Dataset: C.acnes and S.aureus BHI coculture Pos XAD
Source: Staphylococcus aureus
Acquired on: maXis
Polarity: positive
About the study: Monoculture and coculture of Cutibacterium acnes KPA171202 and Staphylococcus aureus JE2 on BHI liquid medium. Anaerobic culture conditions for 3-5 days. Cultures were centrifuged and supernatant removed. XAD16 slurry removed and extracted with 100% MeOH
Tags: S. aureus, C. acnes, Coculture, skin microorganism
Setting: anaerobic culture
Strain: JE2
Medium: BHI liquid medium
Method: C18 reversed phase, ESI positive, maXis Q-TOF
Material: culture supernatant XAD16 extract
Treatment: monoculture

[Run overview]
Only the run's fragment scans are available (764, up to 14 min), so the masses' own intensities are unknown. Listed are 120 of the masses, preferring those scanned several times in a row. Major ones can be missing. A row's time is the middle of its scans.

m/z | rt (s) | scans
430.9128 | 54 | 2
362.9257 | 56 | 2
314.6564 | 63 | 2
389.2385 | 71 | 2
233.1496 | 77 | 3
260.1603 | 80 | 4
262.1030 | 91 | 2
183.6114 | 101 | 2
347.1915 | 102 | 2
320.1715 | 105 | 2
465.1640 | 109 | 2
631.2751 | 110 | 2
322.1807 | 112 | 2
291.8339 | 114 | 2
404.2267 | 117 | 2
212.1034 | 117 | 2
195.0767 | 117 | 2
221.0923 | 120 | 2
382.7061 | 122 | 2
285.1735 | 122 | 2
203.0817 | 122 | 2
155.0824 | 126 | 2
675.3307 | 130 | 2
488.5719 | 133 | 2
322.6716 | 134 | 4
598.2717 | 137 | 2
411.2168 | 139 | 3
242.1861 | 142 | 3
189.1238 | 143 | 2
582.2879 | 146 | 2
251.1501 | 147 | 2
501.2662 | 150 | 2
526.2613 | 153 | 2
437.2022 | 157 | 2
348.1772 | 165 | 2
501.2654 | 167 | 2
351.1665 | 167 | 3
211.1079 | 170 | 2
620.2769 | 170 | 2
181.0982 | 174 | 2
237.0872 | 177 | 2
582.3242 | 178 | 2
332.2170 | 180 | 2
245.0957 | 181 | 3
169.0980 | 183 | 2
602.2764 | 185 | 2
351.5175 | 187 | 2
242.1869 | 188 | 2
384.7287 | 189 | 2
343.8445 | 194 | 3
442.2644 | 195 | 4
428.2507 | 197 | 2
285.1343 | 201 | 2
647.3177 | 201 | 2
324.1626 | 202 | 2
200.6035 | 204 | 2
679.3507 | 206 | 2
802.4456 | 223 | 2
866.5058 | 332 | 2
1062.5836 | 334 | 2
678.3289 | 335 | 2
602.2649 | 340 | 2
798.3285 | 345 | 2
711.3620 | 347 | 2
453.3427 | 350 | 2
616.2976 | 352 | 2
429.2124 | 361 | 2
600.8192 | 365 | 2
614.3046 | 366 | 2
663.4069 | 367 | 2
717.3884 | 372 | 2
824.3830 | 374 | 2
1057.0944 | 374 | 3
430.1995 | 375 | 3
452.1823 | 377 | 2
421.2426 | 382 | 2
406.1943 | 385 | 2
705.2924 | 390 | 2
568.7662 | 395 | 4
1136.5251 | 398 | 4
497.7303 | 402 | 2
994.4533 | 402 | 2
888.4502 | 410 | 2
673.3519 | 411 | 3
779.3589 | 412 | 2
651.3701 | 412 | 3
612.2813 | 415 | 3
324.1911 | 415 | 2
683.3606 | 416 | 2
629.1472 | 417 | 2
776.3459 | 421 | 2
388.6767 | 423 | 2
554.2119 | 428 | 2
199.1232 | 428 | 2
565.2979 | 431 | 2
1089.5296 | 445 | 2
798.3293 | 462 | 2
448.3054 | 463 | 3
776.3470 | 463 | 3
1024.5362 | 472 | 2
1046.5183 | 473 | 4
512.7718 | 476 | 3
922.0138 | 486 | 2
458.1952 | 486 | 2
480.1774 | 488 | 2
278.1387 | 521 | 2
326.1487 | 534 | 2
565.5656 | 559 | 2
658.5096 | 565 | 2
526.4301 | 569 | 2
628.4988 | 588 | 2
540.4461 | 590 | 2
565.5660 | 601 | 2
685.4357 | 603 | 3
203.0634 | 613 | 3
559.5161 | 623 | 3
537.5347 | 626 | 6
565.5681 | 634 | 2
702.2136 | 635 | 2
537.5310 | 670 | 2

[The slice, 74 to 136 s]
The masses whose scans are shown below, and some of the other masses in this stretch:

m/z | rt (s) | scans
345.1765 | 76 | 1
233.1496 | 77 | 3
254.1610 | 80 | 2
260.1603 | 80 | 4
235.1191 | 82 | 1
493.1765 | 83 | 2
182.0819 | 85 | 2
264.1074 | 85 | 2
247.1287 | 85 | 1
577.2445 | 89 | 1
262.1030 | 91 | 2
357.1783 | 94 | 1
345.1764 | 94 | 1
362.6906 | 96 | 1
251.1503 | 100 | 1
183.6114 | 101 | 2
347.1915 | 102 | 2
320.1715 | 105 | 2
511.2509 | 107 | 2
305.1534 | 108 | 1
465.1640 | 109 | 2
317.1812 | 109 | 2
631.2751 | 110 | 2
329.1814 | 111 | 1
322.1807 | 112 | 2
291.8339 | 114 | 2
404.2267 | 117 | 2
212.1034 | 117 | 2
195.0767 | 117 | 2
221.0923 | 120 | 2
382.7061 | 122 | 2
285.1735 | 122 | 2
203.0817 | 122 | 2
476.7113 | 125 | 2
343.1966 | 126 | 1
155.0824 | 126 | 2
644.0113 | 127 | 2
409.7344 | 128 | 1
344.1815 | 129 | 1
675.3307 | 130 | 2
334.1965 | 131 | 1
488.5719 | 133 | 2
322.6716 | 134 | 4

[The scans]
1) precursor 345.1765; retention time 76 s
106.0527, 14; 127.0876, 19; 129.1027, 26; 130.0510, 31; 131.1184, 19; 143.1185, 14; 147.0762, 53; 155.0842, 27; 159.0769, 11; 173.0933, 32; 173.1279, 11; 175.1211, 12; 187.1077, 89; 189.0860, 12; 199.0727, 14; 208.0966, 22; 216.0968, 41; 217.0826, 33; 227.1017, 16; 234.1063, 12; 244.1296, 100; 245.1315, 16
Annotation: Likely formula C14H24N4O6 ([M+H]+, ion C14H25N4O6+).
Fragment ions:
- 106.0527: C6H6N2+•
- 129.1027: C6H13N2O+
- 131.1184: C6H15N2O+
- 147.0762: C5H11N2O3+ (C9H14N2O3 lost)
- 155.0842: C12H11+
- 159.0769: C6H11N2O3+ (C8H14N2O3 lost)
- 173.0933: C10H11N3+•
- 173.1279: C8H17N2O2+ (C6H8N2O4 lost)
- 187.1077: C8H15N2O3+ (C6H10N2O3 lost)
- 189.0860: C7H13N2O4+ (C7H12N2O2 lost)
- 199.0727: C11H9N3O+•
- 208.0966: C11H14NO3+ (C3H11N3O3 lost)
- 216.0968: C8H14N3O4+ (C6H11NO2 lost)
- 217.0826: C11H11N3O2+•
- 227.1017: C10H15N2O4+ (C4H10N2O2 lost)
- 234.1063: C8H16N3O5+ (C6H9NO lost)

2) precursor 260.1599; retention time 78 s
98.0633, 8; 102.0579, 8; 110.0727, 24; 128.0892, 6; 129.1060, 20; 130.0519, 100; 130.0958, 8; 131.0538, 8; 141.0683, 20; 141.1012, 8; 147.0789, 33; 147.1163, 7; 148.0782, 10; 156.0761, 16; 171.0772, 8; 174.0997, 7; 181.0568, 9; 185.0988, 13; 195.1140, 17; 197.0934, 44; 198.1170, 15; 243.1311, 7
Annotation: Likely formula C11H21N3O4 ([M+H]+, ion C11H22N3O4+). Likely class: Carboxylic acids and derivatives. A better scan would help confirm this.
Fragment ions:
- 130.0519: C8H6N2+•
- 141.1012: C7H13N2O+ (C4H9NO3 lost)
- 156.0761: C6H10N3O2+ (C5H12O2 lost)

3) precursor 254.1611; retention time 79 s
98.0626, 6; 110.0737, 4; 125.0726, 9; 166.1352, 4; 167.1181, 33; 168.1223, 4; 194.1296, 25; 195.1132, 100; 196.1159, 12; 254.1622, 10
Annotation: [M+H]+ of C11H19N5O2; a weak lead is Verpacamide A, NC(N)=NCCCC1NC(=O)C2CCCN2C1=O or something close to it. A better scan would help confirm this.
Fragment ions:
- 167.1181: C9H15N2O+ (C2H5N3O lost)
- 195.1132: C10H15N2O2+ (CH5N3 lost)
- 254.1622: C11H20N5O2+ precursor

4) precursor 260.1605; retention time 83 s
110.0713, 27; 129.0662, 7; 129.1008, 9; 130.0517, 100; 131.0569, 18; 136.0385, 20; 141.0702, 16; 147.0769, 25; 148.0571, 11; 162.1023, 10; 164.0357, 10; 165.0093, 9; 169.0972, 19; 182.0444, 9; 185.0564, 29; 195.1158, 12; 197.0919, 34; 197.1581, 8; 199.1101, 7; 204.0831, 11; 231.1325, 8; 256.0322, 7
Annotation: Likely formula C11H21N3O4 ([M+H]+, ion C11H22N3O4+). A better scan would help confirm this.
Fragment ions:
- 110.0713: C5H8N3+ (C6H14O4 lost)
- 129.0662: C5H9N2O2+ (C6H13NO2 lost)
- 129.1008: C6H13N2O+ (C5H9NO3 lost)
- 130.0517: C8H6N2+•
- 136.0385: C7H6NO2+
- 147.0769: C5H11N2O3+ (C6H11NO lost)
- 162.1023: C9H12N3+
- 169.0972: C8H13N2O2+ (C3H9NO2 lost)
- 197.0919: C9H13N2O3+
- 231.1325: C10H19N2O4+ (CH3N lost)

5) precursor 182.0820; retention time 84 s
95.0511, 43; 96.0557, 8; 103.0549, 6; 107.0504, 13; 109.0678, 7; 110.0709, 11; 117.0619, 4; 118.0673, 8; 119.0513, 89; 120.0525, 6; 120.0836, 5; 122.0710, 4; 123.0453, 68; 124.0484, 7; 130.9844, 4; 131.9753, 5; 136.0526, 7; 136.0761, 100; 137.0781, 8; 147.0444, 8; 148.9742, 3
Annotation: Mass differences fit CH2O2 to 136.0761, C2H5NO2 to 107.0504. Fragments with one fitting formula: 136.0761 C8H10NO+, 103.0549 C8H7+.

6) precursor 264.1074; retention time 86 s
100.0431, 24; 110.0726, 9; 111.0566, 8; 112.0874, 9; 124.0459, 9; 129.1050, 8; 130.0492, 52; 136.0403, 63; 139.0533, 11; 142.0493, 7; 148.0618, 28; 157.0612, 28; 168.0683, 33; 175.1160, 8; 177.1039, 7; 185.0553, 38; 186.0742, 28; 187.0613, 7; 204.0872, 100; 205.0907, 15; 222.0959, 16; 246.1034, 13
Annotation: Ion formula C10H18NO7+; adduct and structure open. A better scan would help confirm this.

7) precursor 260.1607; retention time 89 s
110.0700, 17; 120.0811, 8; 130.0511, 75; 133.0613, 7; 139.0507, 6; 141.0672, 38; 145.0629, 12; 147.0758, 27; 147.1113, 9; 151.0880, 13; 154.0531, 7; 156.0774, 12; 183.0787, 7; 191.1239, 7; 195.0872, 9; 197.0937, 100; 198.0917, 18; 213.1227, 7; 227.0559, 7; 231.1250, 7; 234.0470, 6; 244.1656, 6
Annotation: Fragments with one fitting formula: 147.0758 C5H11N2O3+, 120.0811 C8H10N+.

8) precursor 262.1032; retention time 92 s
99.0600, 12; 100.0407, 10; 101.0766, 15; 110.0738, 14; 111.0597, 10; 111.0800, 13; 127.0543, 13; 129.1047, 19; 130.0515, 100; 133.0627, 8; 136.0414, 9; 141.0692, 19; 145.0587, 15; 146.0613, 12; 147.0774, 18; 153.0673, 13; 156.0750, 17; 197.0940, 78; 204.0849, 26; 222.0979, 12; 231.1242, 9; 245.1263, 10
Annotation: Best ion formula, uncertain: C9H16N3O6+. A better scan would help confirm this.

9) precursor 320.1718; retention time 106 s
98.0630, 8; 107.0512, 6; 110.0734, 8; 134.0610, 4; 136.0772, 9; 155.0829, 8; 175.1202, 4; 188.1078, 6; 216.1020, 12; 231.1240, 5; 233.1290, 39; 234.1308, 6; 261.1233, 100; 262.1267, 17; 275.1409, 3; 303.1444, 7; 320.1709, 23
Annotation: Best ion formula, uncertain: C15H22N5O3+. A better scan would help confirm this.
Fragment ions:
- 216.1020: C13H14NO2+ (C2H8N4O lost)
- 231.1240: C12H15N4O+ (C3H7NO2 lost)
- 233.1290: C13H17N2O2+ (C2H5N3O lost)
- 261.1233: C14H17N2O3+ (CH5N3 lost)
- 303.1444: C15H19N4O3+ (NH3 lost)
- 320.1709: C15H22N5O3+ precursor

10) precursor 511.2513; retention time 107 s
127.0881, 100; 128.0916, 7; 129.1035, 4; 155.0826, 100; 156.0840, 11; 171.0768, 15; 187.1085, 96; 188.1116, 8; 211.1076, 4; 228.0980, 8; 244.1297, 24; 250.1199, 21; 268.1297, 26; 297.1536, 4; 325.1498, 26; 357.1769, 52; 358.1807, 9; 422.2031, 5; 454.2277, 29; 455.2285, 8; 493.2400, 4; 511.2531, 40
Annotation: Ion formula C22H35N6O8+; adduct and structure open.

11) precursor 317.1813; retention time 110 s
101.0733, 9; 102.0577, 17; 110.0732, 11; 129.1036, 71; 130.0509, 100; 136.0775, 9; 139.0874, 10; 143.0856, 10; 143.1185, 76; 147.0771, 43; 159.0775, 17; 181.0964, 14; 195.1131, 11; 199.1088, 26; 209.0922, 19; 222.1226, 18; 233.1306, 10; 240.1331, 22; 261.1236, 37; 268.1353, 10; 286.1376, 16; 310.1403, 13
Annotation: Mass differences fit CH5N to 286.1376.

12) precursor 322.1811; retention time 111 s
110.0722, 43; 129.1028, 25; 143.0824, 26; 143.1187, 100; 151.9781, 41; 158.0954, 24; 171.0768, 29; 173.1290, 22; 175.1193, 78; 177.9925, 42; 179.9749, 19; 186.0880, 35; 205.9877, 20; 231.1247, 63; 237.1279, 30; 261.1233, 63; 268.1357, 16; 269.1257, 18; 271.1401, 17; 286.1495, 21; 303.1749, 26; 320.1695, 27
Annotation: Fragments with one fitting formula: 158.0954 C11H12N+, 129.1028 C6H13N2O+.

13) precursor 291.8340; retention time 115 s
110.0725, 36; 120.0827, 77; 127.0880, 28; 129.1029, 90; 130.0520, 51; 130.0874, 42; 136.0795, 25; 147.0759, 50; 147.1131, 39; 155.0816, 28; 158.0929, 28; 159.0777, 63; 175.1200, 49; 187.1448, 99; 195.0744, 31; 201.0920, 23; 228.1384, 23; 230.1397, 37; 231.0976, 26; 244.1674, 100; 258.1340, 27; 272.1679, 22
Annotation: Not annotated.

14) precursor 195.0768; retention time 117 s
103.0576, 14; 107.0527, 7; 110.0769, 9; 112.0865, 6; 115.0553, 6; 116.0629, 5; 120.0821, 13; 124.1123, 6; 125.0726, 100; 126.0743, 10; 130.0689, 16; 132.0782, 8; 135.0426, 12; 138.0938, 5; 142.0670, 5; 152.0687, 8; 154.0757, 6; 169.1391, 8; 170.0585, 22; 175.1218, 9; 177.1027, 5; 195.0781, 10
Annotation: Ion formula C9H11N2O3+; adduct and structure open. A better scan would help confirm this. Much of the strong signal is not assigned to this ion.

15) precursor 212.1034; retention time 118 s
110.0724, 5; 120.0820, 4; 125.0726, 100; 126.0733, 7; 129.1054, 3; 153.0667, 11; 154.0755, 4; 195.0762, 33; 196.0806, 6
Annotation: Best ion formula, uncertain: C9H14N3O3+. Another ion of the same compound would help confirm this. Much of the strong signal is not assigned to this ion.

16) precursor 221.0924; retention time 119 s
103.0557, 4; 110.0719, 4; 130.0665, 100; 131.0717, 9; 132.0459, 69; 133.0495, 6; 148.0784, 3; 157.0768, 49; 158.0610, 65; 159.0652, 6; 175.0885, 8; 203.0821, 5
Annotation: Ion formula C11H13N2O3+; adduct and structure open. A better scan would help confirm this.

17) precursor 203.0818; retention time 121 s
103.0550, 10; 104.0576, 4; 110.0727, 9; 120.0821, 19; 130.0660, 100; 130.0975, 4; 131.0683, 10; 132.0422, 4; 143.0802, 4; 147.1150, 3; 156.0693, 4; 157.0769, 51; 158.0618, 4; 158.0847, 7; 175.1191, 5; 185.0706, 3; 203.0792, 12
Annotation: Best ion formula, uncertain: C11H11N2O2+. Another ion of the same compound would help confirm this.

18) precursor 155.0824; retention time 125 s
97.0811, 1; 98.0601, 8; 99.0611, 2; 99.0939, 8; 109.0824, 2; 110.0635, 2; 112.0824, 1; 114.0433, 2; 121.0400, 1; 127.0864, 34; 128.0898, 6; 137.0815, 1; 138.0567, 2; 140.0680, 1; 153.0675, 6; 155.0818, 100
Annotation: Mass differences fit CO to 127.0864. Fragments with one fitting formula: 98.0601 C5H8NO+.

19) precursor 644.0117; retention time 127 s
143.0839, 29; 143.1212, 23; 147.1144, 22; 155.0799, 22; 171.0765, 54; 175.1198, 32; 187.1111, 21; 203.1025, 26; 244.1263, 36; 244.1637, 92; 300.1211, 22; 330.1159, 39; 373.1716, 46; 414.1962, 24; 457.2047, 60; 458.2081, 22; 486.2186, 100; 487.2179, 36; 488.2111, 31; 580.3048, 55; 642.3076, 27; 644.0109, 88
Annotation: No confident match or formula.

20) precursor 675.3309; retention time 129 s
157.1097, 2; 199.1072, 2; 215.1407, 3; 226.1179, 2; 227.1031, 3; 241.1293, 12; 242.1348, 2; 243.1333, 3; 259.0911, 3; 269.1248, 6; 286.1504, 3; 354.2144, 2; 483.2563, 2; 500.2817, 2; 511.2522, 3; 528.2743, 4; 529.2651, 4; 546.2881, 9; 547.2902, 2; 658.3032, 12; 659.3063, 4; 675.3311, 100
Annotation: Likely formula C27H46N8O12 ([M+H]+, ion C27H47N8O12+). Likely class: Polypeptides.
Fragment ions:
- 199.1072: C9H15N2O3+
- 215.1407: C13H17N3+•
- 226.1179: C10H16N3O3+
- 241.1293: C10H17N4O3+
- 259.0911: C10H15N2O6+
- 658.3032: C27H44N7O12+ (NH3 lost)
- 675.3311: C27H47N8O12+ precursor
Chance of each structure for C27H46N8O12 [M+H]+:
- 0.16 CC(C)CC(NC(=O)C(CCC(=O)O)NC(=O)C(N)CCCN=C(N)N)C(=O)NC(CCC(=O)O)C(=O)NC(CCC(=O)O)C(=O)O
- 0.05 CCC(C)C(NC(=O)C(CCC(=O)O)NC(=O)C(N)CCCNC(=N)N)C(=O)NC(CCC(=O)O)C(=O)NC(CCC(=O)O)C(=O)O (in silico)
- 0.79 other

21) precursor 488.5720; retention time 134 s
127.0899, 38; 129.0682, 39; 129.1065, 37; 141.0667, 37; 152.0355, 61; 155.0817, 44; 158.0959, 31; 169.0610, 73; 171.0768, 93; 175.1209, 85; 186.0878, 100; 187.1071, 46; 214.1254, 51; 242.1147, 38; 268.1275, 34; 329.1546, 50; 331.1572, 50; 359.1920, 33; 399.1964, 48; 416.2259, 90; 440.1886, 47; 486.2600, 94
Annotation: Fragments with one fitting formula: 158.0959 C11H12N+.

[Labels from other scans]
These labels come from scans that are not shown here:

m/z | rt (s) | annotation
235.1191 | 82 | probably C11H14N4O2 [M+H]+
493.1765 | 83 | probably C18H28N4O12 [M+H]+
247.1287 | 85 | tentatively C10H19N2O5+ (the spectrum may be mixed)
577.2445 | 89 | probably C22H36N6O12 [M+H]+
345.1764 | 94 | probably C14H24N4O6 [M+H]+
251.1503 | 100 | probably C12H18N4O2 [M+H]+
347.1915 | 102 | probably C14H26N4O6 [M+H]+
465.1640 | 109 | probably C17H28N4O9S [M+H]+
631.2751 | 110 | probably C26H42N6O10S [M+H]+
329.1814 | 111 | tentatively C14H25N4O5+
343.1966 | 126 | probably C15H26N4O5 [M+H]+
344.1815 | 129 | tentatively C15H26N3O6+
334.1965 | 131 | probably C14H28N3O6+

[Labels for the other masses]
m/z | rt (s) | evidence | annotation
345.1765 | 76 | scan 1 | probably C14H24N4O6 [M+H]+
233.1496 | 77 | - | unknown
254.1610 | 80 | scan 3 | tentatively Verpacamide A or an isomer, C11H19N5O2 [M+H]+
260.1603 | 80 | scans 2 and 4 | probably C11H21N3O4 [M+H]+
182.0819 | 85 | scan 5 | unknown
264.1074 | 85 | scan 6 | probably C10H18NO7+
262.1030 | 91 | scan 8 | tentatively C9H16N3O6+
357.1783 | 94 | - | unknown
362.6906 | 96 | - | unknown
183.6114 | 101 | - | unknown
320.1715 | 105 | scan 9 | tentatively C15H22N5O3+
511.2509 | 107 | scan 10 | probably C22H35N6O8+
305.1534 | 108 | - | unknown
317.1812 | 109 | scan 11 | unknown
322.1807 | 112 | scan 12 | unknown
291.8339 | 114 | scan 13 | unknown
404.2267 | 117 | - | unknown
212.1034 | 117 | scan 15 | tentatively C9H14N3O3+ (the spectrum may be mixed)
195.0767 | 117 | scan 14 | probably C9H11N2O3+ (the spectrum may be mixed)
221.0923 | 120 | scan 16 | probably C11H13N2O3+
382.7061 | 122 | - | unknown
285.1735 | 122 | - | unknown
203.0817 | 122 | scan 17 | tentatively C11H11N2O2+
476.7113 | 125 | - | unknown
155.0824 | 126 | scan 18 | unknown
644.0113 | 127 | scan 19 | unknown
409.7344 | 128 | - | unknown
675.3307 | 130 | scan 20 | probably C27H46N8O12 [M+H]+
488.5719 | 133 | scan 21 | unknown
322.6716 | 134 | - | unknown